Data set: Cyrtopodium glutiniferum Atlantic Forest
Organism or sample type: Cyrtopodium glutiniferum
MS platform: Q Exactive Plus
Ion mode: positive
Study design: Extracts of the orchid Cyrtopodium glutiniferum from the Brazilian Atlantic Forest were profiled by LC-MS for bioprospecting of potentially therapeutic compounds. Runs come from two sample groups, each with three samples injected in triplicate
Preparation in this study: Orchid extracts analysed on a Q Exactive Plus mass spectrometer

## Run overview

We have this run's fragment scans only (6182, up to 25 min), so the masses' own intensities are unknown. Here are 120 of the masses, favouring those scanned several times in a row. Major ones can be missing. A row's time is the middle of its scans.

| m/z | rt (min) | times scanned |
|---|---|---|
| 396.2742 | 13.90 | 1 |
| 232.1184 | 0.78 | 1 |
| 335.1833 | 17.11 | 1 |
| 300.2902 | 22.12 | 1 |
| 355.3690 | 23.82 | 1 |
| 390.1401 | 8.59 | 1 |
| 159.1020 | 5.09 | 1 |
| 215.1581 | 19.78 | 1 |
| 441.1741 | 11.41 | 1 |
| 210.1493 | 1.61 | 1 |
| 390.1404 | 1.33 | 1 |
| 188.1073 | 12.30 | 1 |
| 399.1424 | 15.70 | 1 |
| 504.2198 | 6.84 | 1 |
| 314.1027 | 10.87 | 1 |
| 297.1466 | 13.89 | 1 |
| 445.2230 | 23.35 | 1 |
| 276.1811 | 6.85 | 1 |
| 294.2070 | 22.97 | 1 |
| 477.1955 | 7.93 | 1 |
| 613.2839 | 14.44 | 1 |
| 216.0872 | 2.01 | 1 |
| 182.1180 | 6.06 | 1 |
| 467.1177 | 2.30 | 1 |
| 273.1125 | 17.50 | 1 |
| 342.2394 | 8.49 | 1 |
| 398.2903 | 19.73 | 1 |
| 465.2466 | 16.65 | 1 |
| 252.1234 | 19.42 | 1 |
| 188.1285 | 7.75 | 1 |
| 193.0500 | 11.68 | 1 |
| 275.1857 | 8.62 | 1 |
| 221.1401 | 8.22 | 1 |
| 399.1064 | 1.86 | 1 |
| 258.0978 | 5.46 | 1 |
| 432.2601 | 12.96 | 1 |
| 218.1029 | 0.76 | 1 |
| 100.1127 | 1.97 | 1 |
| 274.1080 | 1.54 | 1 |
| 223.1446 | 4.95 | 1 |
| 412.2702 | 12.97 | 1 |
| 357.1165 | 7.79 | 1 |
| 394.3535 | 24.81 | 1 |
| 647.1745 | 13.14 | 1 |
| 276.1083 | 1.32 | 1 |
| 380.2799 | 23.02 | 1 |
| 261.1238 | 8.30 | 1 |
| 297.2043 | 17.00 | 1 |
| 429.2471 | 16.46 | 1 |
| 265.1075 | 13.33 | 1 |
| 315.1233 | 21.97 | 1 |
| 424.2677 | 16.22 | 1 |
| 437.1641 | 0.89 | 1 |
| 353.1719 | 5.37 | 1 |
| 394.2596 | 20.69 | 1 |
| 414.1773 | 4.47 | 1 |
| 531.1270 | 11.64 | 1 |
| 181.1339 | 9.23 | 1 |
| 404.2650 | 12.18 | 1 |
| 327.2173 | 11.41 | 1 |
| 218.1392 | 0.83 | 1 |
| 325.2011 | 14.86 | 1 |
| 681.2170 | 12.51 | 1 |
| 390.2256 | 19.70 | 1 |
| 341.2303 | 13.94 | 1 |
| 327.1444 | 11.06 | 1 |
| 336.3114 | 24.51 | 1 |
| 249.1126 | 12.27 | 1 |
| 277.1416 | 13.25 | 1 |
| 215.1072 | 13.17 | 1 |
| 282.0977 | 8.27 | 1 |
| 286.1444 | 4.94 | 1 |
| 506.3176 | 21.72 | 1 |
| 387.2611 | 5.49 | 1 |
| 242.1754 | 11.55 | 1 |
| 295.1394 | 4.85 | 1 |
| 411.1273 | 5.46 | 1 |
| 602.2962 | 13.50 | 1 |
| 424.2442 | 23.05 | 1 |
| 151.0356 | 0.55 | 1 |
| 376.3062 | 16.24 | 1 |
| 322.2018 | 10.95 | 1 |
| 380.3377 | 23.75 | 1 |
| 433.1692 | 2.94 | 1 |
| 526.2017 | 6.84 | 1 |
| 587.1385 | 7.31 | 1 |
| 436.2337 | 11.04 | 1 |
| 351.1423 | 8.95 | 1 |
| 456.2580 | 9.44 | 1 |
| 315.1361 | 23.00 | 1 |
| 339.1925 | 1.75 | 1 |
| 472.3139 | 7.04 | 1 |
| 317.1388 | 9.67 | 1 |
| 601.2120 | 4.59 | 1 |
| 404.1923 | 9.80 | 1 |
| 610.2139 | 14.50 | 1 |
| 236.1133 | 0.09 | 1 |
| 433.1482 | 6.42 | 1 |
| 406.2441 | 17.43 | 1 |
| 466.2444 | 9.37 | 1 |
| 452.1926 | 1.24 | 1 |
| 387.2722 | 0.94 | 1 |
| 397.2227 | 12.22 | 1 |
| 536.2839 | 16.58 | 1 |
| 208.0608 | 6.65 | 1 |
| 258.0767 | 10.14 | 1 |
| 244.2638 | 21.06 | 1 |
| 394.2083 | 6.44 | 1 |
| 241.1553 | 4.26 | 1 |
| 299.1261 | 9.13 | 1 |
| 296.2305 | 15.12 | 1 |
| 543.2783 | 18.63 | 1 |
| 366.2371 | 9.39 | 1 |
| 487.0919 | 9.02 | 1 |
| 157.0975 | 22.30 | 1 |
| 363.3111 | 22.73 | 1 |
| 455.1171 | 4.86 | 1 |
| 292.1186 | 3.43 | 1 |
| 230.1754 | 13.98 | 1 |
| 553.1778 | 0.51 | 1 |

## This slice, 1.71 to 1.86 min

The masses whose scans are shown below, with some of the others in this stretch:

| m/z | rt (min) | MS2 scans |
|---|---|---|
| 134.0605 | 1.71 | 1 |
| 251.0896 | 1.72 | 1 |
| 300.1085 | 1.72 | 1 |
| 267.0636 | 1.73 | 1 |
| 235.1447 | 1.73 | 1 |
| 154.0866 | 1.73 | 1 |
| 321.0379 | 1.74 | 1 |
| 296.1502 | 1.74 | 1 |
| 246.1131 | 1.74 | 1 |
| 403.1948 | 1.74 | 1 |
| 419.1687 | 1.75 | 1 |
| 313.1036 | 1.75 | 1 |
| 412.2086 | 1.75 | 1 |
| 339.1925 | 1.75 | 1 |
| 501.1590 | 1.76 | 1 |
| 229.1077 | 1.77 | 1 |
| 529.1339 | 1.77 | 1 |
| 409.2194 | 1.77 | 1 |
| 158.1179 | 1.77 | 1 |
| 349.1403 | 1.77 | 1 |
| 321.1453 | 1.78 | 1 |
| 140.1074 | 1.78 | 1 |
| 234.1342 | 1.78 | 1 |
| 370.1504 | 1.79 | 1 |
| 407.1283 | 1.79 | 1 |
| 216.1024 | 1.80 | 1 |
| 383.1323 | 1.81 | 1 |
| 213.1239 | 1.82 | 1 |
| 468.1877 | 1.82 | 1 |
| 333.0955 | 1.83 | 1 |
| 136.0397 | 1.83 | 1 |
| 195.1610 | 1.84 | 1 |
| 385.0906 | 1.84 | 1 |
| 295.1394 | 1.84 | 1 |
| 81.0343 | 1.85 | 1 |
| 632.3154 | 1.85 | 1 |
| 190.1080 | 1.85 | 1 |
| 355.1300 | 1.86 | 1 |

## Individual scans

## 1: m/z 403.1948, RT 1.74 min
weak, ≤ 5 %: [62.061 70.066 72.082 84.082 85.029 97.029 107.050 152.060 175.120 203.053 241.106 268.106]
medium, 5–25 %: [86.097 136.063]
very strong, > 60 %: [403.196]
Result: Ranked ion formulas (unconfirmed): C15H27N6O7+, score 0.14. Fragments with one fitting formula: 136.063 C5H6N5+, 107.050 C7H7O+, 97.029 C5H5O2+, 86.097 C5H12N+, 85.029 C4H5O2+, 84.082 C5H10N+, 72.082 C4H10N+, 70.066 C4H8N+.

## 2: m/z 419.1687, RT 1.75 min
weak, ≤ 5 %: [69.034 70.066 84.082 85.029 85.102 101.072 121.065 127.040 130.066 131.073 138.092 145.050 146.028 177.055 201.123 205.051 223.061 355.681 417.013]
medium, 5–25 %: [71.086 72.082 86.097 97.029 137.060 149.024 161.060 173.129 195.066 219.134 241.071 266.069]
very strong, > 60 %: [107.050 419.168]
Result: Fragments with one fitting formula: 173.129 C8H17N2O2+, 149.024 C8H5O3+, 107.050 C7H7O+, 97.029 C5H5O2+, 86.097 C5H12N+, 72.082 C4H10N+, 71.086 C5H11+.

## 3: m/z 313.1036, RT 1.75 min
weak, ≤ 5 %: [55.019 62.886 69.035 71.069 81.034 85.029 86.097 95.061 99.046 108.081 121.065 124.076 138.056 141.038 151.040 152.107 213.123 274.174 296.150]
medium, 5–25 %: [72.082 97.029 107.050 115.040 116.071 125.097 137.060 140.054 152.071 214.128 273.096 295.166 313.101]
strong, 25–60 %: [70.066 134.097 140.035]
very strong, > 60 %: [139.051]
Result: C13H17N2O7+; most likely C13H16N2O7 as [M+H]+. No structure assigned.
Peak assignments:
  m/z 313.101 precursor
  m/z 152.071 C8H10NO2+
  m/z 151.040 C8H7O3+
  m/z 140.035 C6H6NO3+
  m/z 139.051 C6H7N2O2+
  m/z 137.060 C8H9O2+
  m/z 134.097 C9H12N+
  m/z 125.097 C8H13O+
  m/z 116.071 C5H10NO2+
  m/z 115.040 C5H7O3+
  m/z 108.081 C7H10N+
  m/z 107.050 C7H7O+
  m/z 97.029 C5H5O2+
  m/z 85.029 C4H5O2+
  m/z 81.034 C5H5O+
  m/z 72.082 C4H10N+
  m/z 70.066 C4H8N+
  m/z 69.035 C4H5O+
  m/z 55.019 C3H3O+

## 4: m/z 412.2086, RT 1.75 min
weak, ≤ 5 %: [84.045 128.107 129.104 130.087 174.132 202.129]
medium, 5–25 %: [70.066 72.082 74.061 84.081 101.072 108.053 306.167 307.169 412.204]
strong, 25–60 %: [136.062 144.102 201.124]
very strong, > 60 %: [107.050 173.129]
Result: Ranked ion formulas (unconfirmed): C19H30N3O7+, score 0.51. Top candidate: [M+H]+ of C19H29N3O7. If C19H30N3O7+: assigned product ions: 306.167 C12H24N3O6+, 201.124 C9H17N2O3+, 173.129 C8H17N2O2+, 144.102 C7H14NO2+, 107.050 C7H7O+, 101.072 C4H9N2O+, 84.081 C5H10N+, 74.061 C3H8NO+, 72.082 C4H10N+, 70.066 C4H8N+.

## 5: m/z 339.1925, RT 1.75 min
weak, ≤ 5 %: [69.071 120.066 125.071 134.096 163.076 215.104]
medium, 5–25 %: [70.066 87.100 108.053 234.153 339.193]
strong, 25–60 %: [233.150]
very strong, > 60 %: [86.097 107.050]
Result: Ranked ion formulas (unconfirmed): C17H27N2O5+, score 0.37. Fragments with one fitting formula: 107.050 C7H7O+, 86.097 C5H12N+, 70.066 C4H8N+.

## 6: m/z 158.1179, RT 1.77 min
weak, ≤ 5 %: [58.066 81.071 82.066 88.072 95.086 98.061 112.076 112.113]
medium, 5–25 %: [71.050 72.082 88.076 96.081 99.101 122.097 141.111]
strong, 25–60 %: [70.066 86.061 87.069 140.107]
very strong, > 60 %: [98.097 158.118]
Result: C8H16NO2+; most likely C8H15NO2 as [M+H]+. No structure assigned.
Peak assignments:
  m/z 158.118 precursor
  m/z 140.107 C8H14NO+ (loss of H2O)
  m/z 122.097 C8H12N+ (loss of 2 H2O)
  m/z 98.097 C6H12N+ (loss of C2H4O2)
  m/z 96.081 C6H10N+ (loss of C2H6O2)
  m/z 88.076 C4H10NO+ (loss of C4H6O)
  m/z 86.061 C4H8NO+ (loss of C4H8O)
  m/z 72.082 C4H10N+ (loss of C4H6O2)
  m/z 71.050 C4H7O+ (loss of C4H9NO)
  m/z 70.066 C4H8N+ (loss of C4H8O2)

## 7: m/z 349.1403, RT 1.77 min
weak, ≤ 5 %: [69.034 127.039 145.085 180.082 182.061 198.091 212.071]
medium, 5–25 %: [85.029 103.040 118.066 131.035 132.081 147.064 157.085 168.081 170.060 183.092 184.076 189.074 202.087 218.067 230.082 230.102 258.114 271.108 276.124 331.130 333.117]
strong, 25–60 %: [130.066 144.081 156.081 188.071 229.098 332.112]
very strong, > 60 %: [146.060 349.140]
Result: Ion formula C17H21N2O6+; adduct and structure open.
Peak assignments:
  m/z 349.140 precursor
  m/z 331.130 C17H19N2O5+ (loss of H2O)
  m/z 276.124 C15H18NO4+ (loss of C2H3NO2)
  m/z 258.114 C15H16NO3+ (loss of C2H5NO3)
  m/z 230.082 C13H12NO3+
  m/z 229.098 C13H13N2O2+
  m/z 218.067 C8H12NO6+
  m/z 212.071 C13H10NO2+
  m/z 202.087 C12H12NO2+
  m/z 188.071 C11H10NO2+
  m/z 184.076 C12H10NO+
  m/z 183.092 C12H11N2+
  m/z 182.061 C12H8NO+
  m/z 180.082 C13H10N+
  m/z 170.060 C11H8NO+
  m/z 168.081 C12H10N+
  m/z 156.081 C11H10N+
  m/z 146.060 C9H8NO+
  m/z 144.081 C10H10N+
  m/z 132.081 C9H10N+
  m/z 131.035 C5H7O4+
  m/z 130.066 C9H8N+
  m/z 127.039 C6H7O3+
  m/z 118.066 C8H8N+
  m/z 103.040 C4H7O3+
  m/z 85.029 C4H5O2+
  m/z 69.034 C4H5O+

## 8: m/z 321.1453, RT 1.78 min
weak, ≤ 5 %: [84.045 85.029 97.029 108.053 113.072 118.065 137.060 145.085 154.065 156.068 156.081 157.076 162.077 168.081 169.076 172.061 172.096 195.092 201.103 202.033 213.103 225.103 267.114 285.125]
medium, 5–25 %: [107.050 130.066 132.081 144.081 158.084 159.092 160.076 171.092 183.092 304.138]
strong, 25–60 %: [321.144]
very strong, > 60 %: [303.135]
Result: Formula only (level 4): C16H20N2O5, [M+H]+.
Peak assignments:
  m/z 321.144 precursor
  m/z 303.135 C16H19N2O4+ (loss of H2O)
  m/z 285.125 C16H17N2O3+ (loss of 2 H2O)
  m/z 183.092 C12H11N2+
  m/z 171.092 C11H11N2+
  m/z 160.076 C10H10NO+
  m/z 159.092 C10H11N2+
  m/z 158.084 C10H10N2+•
  m/z 156.081 C11H10N+
  m/z 154.065 C11H8N+
  m/z 144.081 C10H10N+
  m/z 132.081 C9H10N+
  m/z 130.066 C9H8N+
  m/z 107.050 C7H7O+

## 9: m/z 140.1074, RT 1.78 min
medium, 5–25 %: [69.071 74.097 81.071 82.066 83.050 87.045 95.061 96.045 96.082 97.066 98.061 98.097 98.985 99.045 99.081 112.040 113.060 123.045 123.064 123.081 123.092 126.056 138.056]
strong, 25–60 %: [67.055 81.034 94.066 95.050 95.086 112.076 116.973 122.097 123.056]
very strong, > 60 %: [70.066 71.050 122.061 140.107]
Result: Comes out with scan 6, and together they fit one molecule, C8H15NO2, as [M+H]+ there and [M+H-H2O]+ here. So this ion is probably C8H14NO+.
Peak assignments:
  m/z 140.107 precursor
  m/z 123.081 C8H11O+ (loss of NH3)
  m/z 122.097 C8H12N+ (loss of H2O)
  m/z 112.076 C6H10NO+ (loss of C2H4)
  m/z 99.081 C6H11O+ (loss of C2H3N)
  m/z 98.097 C6H12N+ (loss of C2H2O)
  m/z 98.061 C5H8NO+ (loss of C3H6)
  m/z 97.066 C6H9O+ (loss of C2H5N)
  m/z 96.082 C6H10N+ (loss of C2H4O)
  m/z 96.045 C5H6NO+ (loss of C3H8)
  m/z 95.086 C7H11+ (loss of CH3NO)
  m/z 95.050 C6H7O+ (loss of C2H7N)
  m/z 94.066 C6H8N+ (loss of C2H6O)
  m/z 83.050 C5H7O+ (loss of C3H7N)
  m/z 82.066 C5H8N+ (loss of C3H6O)
  m/z 81.071 C6H9+ (loss of C2H5NO)
  m/z 81.034 C5H5O+ (loss of C3H9N)
  m/z 74.097 C4H12N+ (loss of C4H2O)
  m/z 71.050 C4H7O+ (loss of C4H7N)
  m/z 70.066 C4H8N+ (loss of C4H6O)
  m/z 69.071 C5H9+ (loss of C3H5NO)
  m/z 67.055 C5H7+ (loss of C3H7NO)

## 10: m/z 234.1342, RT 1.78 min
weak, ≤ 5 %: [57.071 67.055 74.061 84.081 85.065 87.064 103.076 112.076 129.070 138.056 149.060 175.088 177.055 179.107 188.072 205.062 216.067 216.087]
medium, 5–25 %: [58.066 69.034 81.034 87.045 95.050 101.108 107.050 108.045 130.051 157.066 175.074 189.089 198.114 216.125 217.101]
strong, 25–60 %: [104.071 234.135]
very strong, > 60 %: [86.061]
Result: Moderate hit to Hopantenic acid, CC(C)(CO)C(O)C(=O)NCCCC(=O)O; C10H19NO5 as [M+H]+. The formula is firmer than the structure.
Peak assignments:
  m/z 234.135 precursor
  m/z 216.125 C10H18NO4+ (loss of H2O)
  m/z 198.114 C10H16NO3+ (loss of 2 H2O)
  m/z 130.051 C5H8NO3+
  m/z 112.076 C6H10NO+
  m/z 104.071 C4H10NO2+
  m/z 103.076 C5H11O2+
  m/z 95.050 C6H7O+
  m/z 87.045 C4H7O2+
  m/z 86.061 C4H8NO+
  m/z 85.065 C5H9O+
  m/z 69.034 C4H5O+
  m/z 67.055 C5H7+
  m/z 57.071 C4H9+

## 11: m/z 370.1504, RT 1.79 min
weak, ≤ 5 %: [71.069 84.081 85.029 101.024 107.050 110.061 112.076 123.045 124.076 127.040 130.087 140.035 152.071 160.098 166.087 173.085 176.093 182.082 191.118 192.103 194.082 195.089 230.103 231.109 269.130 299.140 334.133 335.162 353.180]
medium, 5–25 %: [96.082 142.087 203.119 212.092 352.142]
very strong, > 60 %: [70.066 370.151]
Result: Formula C17H23NO8 ([M+H]+), rings plus double bonds: 7. No structure assigned.
Peak assignments:
  m/z 370.151 precursor
  m/z 352.142 C17H22NO7+ (loss of H2O)
  m/z 230.103 C10H16NO5+
  m/z 212.092 C10H14NO4+
  m/z 182.082 C9H12NO3+
  m/z 176.093 C7H14NO4+
  m/z 142.087 C7H12NO2+
  m/z 140.035 C6H6NO3+
  m/z 101.024 C4H5O3+
  m/z 96.082 C6H10N+
  m/z 70.066 C4H8N+

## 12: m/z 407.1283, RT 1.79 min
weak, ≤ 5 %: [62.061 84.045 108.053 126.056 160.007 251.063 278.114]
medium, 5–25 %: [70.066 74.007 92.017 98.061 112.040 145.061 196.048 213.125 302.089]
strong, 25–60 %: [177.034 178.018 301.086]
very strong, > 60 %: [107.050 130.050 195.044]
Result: C19H23N2O6S+; most likely C19H22N2O6S as [M+H]+. No structure assigned. Likely class: Carboxylic acids and derivatives.
Peak assignments:
  m/z 301.086 C12H17N2O5S+
  m/z 213.125 C10H17N2O3+
  m/z 195.044 C5H11N2O4S+
  m/z 178.018 C5H8NO4S+
  m/z 145.061 C5H9N2O3+
  m/z 130.050 C5H8NO3+
  m/z 112.040 C5H6NO2+
  m/z 107.050 C7H7O+
  m/z 98.061 C5H8NO+
  m/z 92.017 C2H6NOS+
  m/z 74.007 C2H4NS+
  m/z 70.066 C4H8N+

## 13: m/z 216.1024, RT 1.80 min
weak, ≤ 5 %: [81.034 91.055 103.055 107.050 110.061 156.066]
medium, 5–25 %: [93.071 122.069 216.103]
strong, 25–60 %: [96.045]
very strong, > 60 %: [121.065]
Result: Ion formula C13H14NO2+; adduct and structure open.
Peak assignments:
  m/z 216.103 precursor
  m/z 121.065 C8H9O+ (loss of C5H5NO)
  m/z 96.045 C5H6NO+
  m/z 93.071 C7H9+

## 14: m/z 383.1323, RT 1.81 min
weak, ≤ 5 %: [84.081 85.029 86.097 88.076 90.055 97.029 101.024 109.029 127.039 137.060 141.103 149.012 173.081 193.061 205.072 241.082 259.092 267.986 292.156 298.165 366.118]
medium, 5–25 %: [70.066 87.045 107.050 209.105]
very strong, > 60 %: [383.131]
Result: Ranked ion formulas (unconfirmed): C14H19N6O7+, score 0.10. Fragments with one fitting formula: 141.103 C7H13N2O+, 127.039 C6H7O3+, 109.029 C6H5O2+, 107.050 C7H7O+, 101.024 C4H5O3+, 97.029 C5H5O2+, 90.055 C3H8NO2+, 88.076 C4H10NO+, 87.045 C4H7O2+, 86.097 C5H12N+, 85.029 C4H5O2+, 84.081 C5H10N+, 70.066 C4H8N+.

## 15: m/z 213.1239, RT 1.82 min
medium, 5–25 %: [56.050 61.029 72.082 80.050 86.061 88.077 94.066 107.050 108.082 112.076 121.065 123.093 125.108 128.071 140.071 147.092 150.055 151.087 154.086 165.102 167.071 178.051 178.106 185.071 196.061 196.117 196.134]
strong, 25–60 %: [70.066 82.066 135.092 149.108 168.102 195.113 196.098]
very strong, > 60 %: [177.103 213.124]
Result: Ion formula C10H17N2O3+; adduct and structure open.
Peak assignments:
  m/z 213.124 precursor
  m/z 196.098 C10H14NO3+ (loss of NH3)
  m/z 195.113 C10H15N2O2+ (loss of H2O)
  m/z 177.103 C10H13N2O+ (loss of 2 H2O)
  m/z 168.102 C9H14NO2+ (loss of CH3NO)
  m/z 167.071 C9H11O3+ (loss of CH6N2)
  m/z 165.102 C9H13N2O+ (loss of CH4O2)
  m/z 154.086 C8H12NO2+ (loss of C2H5NO)
  m/z 151.087 C8H11N2O+ (loss of C2H6O2)
  m/z 150.055 C8H8NO2+
  m/z 149.108 C9H13N2+ (loss of CH2O2 + H2O)
  m/z 147.092 C9H11N2+
  m/z 140.071 C7H10NO2+ (loss of C3H7NO)
  m/z 135.092 C8H11N2+ (loss of C2H6O3)
  m/z 128.071 C6H10NO2+ (loss of C4H7NO)
  m/z 125.108 C7H13N2+ (loss of C3H4O3)
  m/z 123.093 C7H11N2+ (loss of C3H6O3)
  m/z 121.065 C8H9O+ (loss of C2H8N2O2)
  m/z 112.076 C6H10NO+
  m/z 108.082 C7H10N+
  m/z 107.050 C7H7O+
  m/z 94.066 C6H8N+
  m/z 88.077 C4H10NO+
  m/z 86.061 C4H8NO+
  m/z 82.066 C5H8N+
  m/z 80.050 C5H6N+
  m/z 72.082 C4H10N+
  m/z 70.066 C4H8N+
  m/z 61.029 C2H5O2+
  m/z 56.050 C3H6N+

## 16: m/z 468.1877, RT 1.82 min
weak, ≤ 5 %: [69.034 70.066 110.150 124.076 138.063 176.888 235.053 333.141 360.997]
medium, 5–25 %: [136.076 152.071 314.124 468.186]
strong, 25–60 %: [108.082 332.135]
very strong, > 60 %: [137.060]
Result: Fragments with one fitting formula: 152.071 C8H10NO2+, 108.082 C7H10N+.

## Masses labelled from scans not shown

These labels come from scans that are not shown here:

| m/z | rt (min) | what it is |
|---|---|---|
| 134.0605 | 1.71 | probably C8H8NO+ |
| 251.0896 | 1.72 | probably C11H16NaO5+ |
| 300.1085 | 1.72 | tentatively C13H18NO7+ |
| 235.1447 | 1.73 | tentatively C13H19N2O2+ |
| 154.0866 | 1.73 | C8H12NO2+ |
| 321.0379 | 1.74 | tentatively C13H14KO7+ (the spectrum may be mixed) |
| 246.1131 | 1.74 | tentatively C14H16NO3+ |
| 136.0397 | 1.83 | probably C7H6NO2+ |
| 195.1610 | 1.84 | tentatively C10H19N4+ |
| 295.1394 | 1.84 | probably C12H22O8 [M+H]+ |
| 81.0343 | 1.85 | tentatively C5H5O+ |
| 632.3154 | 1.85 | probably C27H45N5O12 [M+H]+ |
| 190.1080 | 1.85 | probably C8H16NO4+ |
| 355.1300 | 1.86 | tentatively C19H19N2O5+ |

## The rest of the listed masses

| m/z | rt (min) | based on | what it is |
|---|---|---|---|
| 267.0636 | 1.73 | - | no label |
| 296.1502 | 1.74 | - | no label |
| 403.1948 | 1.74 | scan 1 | no label |
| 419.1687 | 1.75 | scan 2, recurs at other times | no label (perhaps background, or a peak's tail) |
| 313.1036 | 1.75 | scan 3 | probably C13H16N2O7 [M+H]+ |
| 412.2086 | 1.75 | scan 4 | no label |
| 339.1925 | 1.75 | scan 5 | no label |
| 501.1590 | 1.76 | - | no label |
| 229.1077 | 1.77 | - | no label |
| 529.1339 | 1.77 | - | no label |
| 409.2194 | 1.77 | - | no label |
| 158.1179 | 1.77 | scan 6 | probably C8H15NO2 [M+H]+ |
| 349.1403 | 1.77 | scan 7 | C17H21N2O6+ |
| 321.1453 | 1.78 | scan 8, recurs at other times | probably C16H20N2O5 [M+H]+ (perhaps background, or a peak's tail) |
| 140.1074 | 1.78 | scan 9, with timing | probably [M+H-H2O]+ of the molecule that gives 158.1179 (C8H15NO2) |
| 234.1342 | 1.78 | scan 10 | tentatively Hopantenic acid or an isomer, C10H19NO5 [M+H]+ |
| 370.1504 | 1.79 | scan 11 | probably C17H23NO8 [M+H]+ |
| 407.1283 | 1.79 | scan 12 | probably C19H22N2O6S [M+H]+ |
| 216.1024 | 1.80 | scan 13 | C13H14NO2+ |
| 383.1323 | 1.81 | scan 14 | no label |
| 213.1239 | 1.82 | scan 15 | C10H17N2O3+ |
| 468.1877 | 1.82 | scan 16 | no label |
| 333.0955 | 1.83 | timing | probably [M+K]+ of the molecule that gives 295.1394 (C12H22O8) |
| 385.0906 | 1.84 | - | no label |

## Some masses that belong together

- At 1.77 min, 2 masses probably come from one molecule, C8H15NO2: 158.1179 [M+H]+ and 140.1074 [M+H-H2O]+.
- At 1.84 min, 2 masses probably come from one molecule, C12H22O8: 295.1394 [M+H]+ and 333.0955 [M+K]+.